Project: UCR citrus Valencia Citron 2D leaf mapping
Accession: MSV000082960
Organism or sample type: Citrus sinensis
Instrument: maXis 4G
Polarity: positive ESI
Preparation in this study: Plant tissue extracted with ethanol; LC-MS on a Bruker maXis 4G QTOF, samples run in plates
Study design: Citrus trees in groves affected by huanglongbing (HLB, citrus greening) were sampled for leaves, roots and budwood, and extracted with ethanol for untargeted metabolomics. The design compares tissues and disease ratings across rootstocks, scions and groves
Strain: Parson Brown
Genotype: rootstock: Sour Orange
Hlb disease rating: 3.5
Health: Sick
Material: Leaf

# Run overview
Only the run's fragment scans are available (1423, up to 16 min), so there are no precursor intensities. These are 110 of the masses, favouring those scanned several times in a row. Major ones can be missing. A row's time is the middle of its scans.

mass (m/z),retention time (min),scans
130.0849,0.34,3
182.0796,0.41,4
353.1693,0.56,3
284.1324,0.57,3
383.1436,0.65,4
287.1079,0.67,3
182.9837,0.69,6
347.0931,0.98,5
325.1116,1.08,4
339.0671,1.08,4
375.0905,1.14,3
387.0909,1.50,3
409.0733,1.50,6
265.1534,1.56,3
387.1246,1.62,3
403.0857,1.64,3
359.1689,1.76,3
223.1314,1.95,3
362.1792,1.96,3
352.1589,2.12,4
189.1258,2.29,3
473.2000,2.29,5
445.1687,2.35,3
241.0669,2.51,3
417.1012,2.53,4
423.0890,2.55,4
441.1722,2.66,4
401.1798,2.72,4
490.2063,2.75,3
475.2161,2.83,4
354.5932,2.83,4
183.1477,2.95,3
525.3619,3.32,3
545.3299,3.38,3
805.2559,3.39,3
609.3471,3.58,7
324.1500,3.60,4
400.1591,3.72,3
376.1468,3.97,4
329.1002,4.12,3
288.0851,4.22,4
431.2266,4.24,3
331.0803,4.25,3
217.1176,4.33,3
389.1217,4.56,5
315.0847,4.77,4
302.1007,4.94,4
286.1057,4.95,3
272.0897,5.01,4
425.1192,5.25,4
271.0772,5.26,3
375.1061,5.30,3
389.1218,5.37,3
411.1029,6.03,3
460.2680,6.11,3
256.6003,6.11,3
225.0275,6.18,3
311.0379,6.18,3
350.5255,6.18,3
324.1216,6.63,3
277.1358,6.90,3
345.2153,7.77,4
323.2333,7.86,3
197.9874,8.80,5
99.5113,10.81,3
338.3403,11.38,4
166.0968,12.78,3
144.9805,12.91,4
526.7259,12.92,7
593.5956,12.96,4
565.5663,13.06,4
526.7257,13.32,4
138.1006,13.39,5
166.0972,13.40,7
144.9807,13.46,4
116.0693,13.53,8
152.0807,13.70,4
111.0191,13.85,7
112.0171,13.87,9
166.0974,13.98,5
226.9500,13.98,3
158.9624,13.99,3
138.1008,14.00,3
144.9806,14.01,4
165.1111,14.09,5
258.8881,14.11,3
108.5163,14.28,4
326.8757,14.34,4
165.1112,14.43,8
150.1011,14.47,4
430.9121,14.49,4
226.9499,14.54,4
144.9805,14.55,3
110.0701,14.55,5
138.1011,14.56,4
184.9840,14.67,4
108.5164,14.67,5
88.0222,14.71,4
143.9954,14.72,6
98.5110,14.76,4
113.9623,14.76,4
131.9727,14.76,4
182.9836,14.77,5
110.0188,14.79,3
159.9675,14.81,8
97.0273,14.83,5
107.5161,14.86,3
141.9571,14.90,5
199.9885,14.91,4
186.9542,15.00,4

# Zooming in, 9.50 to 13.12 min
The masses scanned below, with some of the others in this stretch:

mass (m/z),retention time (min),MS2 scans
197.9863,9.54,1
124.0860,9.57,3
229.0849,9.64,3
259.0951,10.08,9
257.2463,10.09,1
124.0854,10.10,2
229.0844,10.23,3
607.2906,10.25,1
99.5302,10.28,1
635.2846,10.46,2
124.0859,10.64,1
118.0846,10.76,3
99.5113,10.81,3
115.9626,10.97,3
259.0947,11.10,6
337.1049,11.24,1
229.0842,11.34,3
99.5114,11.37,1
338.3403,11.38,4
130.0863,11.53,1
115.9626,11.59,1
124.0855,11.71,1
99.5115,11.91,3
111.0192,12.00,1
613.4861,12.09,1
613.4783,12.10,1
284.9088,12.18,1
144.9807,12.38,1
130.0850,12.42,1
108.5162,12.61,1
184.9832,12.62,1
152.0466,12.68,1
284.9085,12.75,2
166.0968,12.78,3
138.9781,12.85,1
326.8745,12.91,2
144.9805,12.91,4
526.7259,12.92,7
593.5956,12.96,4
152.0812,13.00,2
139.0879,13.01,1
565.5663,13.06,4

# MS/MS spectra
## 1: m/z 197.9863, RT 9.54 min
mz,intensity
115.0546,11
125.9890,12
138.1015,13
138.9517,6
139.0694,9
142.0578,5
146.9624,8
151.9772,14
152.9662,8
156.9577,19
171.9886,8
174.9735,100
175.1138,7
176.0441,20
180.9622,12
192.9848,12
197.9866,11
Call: Reads as inorganic or metal-containing ion. This scan alone may not settle the call.

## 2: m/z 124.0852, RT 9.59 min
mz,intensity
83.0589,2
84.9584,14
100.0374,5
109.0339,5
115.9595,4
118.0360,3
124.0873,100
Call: Reads as inorganic or metal-containing ion. This scan alone may not settle the call.

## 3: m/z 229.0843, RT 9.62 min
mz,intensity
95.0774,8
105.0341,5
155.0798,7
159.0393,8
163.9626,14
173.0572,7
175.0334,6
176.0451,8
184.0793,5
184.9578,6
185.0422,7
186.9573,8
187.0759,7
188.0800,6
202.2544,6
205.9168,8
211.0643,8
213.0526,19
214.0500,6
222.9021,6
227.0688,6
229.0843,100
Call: Composition C14H13O3+; not identified further. This scan alone may not settle the call.

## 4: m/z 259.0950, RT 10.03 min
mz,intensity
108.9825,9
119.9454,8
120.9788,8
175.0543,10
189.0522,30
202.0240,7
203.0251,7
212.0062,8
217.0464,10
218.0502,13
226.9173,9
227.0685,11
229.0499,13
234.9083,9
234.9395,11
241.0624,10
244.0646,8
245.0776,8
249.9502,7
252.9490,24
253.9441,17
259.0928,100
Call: Mass differences fit CH4O to 227.0685, C3H6 to 217.0464. Formula: undetermined. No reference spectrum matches.

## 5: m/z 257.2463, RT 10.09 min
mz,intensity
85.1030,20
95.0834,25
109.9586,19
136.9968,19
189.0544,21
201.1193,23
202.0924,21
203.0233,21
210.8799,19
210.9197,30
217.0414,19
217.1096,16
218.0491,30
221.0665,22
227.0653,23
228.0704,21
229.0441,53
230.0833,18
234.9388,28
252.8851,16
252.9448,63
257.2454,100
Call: Ion formula probably C16H33O2+. This scan alone may not settle the call. Some main peaks are unassigned, so the spectrum may be mixed.

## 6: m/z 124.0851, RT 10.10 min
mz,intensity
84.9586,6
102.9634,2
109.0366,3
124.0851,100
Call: Reads as inorganic or metal-containing ion. This scan alone may not settle the call.

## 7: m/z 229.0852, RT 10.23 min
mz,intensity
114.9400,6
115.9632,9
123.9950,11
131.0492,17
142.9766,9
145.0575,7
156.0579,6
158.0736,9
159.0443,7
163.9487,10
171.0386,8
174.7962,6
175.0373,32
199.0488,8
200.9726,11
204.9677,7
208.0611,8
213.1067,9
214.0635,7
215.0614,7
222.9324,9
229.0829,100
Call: Formula candidates: C9H14ClN4O+, score 0.09. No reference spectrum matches.

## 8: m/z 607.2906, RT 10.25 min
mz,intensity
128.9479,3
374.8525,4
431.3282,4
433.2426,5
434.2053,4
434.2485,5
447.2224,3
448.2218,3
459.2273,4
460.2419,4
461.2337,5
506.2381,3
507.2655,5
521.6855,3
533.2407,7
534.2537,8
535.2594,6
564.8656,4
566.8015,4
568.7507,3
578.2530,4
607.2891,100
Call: C36H39N4O5+; most likely C36H38N4O5 as [M+H]+. No structure assigned. This scan alone may not settle the call.
Peak formulas, by exact mass: 434.2053 C25H28N3O4+ (C11H11NO lost); 434.2485 C31H32NO+ (C5H7N3O4 lost); 448.2218 C26H30N3O4+ (C10H9NO lost); 460.2419 C31H30N3O+ (C5H9NO4 lost); 461.2337 C30H29N4O+ (C6H10O4 lost); 507.2655 C33H35N2O3+ (C3H4N2O2 lost); 533.2407 C34H33N2O4+ (C2H6N2O lost); 535.2594 C34H35N2O4+ (C2H4N2O lost); 607.2891 C36H39N4O5+ (precursor)

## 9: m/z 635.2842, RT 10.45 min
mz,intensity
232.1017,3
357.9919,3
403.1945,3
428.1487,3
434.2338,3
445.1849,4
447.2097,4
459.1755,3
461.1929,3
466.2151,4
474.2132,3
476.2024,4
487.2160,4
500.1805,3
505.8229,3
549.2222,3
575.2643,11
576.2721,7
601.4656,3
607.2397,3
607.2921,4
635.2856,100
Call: C37H39N4O6+; most likely C37H38N4O6 as [M+H]+. No structure assigned. This scan alone may not settle the call.
Peak formulas, by exact mass: 428.1487 C26H22NO5+; 434.2338 C27H32NO4+; 445.1849 C25H25N4O4+ (C12H14O2 lost); 549.2222 C35H33O6+ (C2H6N4 lost); 575.2643 C35H35N4O4+ (C2H4O2 lost); 607.2921 C36H39N4O5+ (CO lost); 635.2856 C37H39N4O6+ (precursor)

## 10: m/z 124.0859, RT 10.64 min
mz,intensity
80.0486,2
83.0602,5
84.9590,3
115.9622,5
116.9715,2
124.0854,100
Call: Ion formula probably C6H10N3+. This scan alone may not settle the call.

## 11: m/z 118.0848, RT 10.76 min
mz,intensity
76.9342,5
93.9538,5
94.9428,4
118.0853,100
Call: Ion formula probably C5H12NO2+.

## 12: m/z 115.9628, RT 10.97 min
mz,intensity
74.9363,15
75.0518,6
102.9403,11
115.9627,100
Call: Reads as inorganic or metal-containing ion. This scan alone may not settle the call.

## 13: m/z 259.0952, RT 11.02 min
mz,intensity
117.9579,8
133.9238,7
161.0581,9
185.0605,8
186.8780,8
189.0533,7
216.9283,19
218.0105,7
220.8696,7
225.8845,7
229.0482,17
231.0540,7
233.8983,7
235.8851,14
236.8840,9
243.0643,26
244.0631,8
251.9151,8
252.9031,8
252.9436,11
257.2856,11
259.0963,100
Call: Composition C15H15O4+; not identified further. This scan alone may not settle the call.

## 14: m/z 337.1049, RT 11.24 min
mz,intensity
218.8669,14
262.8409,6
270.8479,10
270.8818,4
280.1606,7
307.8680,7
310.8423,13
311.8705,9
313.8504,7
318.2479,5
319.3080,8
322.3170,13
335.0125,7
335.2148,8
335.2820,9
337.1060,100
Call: Ion formula probably C18H18NaO5+. This scan alone may not settle the call.

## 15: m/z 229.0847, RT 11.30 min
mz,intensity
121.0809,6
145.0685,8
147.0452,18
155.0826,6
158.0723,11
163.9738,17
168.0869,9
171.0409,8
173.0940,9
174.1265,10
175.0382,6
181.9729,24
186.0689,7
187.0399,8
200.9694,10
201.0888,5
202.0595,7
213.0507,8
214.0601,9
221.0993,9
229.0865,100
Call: Composition C14H13O3+; not identified further. This scan alone may not settle the call.

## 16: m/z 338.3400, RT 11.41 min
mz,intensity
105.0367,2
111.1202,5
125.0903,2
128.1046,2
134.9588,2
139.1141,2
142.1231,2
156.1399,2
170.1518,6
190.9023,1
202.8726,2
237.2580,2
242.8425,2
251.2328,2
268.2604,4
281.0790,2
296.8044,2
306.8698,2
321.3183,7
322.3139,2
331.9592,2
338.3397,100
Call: Ion formula probably C22H44NO+.

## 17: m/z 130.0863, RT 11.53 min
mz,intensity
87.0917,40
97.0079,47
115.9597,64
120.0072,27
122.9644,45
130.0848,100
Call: Composition C6H12NO2+; not identified further.

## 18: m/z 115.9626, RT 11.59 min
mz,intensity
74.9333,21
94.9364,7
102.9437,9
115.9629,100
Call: Reads as inorganic or metal-containing ion.

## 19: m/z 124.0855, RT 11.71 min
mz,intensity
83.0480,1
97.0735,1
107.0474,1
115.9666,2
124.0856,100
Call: Reads as inorganic or metal-containing ion. This scan alone may not settle the call.

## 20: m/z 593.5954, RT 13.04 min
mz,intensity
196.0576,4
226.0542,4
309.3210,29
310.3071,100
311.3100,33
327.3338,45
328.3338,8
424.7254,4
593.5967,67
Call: Composition C38H77N2O2+; not identified further. This scan alone may not settle the call. Some main peaks are unassigned, so the spectrum may be mixed.

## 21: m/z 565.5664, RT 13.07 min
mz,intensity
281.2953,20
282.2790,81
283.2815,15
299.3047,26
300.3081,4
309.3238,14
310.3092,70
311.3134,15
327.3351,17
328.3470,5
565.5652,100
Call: Likely N-[2-(hexadecanoylamino)ethyl]octadecanamide, CCCCCCCCCCCCCCCCCC(=O)NCCNC(=O)CCCCCCCCCCCCCCC or a close isomer (C36H72N2O2, [M+H]+).
Peak formulas, by exact mass: 281.2953 C18H37N2+; 282.2790 C18H36NO+; 299.3047 C18H39N2O+; 309.3238 C20H41N2+; 310.3092 C20H40NO+; 327.3351 C20H43N2O+; 565.5652 C36H73N2O2+ (precursor)

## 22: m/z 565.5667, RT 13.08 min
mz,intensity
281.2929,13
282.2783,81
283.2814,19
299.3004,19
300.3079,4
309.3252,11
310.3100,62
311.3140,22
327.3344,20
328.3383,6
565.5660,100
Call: Likely N-[2-(hexadecanoylamino)ethyl]octadecanamide, CCCCCCCCCCCCCCCCCC(=O)NCCNC(=O)CCCCCCCCCCCCCCC or a close isomer (C36H72N2O2, [M+H]+).
Peak formulas, by exact mass: 281.2929 C18H37N2+; 282.2783 C18H36NO+; 309.3252 C20H41N2+; 310.3100 C20H40NO+; 327.3344 C20H43N2O+; 565.5660 C36H73N2O2+ (precursor)

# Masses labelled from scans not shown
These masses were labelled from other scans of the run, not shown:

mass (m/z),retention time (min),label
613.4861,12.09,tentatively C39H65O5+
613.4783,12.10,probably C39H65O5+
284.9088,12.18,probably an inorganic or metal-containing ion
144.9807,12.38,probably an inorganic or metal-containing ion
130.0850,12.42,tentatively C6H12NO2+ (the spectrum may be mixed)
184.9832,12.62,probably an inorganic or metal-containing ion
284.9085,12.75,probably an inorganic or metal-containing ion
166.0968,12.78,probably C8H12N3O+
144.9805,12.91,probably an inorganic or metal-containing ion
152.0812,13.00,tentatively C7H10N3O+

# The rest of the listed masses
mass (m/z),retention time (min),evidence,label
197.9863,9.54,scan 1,probably an inorganic or metal-containing ion
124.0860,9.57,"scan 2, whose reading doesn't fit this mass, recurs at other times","unlabelled (perhaps background, or a peak's tail)"
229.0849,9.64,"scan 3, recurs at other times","probably C14H13O3+ (perhaps background, or a peak's tail)"
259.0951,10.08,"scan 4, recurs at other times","unlabelled (perhaps background, or a peak's tail)"
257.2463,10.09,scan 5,tentatively C16H33O2+ (the spectrum may be mixed)
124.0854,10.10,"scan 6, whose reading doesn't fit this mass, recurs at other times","unlabelled (perhaps background, or a peak's tail)"
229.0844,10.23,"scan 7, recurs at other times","unlabelled (perhaps background, or a peak's tail)"
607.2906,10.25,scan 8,probably C36H38N4O5 [M+H]+
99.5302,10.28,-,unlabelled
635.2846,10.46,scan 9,probably C37H38N4O6 [M+H]+
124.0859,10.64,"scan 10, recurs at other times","tentatively C6H10N3+ (perhaps background, or a peak's tail)"
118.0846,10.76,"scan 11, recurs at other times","tentatively C5H12NO2+ (perhaps background, or a peak's tail)"
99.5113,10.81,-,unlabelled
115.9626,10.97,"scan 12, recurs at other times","probably an inorganic or metal-containing ion (perhaps background, or a peak's tail)"
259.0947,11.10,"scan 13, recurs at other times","probably C15H15O4+ (perhaps background, or a peak's tail)"
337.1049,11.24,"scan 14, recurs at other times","tentatively C18H18NaO5+ (perhaps background, or a peak's tail)"
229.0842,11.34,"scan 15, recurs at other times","probably C14H13O3+ (perhaps background, or a peak's tail)"
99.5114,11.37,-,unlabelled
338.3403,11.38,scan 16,tentatively C22H44NO+
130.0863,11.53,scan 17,probably C6H12NO2+
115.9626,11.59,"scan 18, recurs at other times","probably an inorganic or metal-containing ion (perhaps background, or a peak's tail)"
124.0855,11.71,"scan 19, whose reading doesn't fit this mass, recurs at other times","unlabelled (perhaps background, or a peak's tail)"
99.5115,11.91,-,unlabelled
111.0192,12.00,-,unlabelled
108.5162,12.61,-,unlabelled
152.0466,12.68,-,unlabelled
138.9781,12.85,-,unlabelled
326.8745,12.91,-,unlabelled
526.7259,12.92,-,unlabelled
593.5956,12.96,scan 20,probably C38H77N2O2+ (the spectrum may be mixed)
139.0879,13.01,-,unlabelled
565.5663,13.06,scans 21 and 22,"likely N-[2-(hexadecanoylamino)ethyl]octadecanamide or an isomer, C36H72N2O2 [M+H]+, usually a lab contaminant"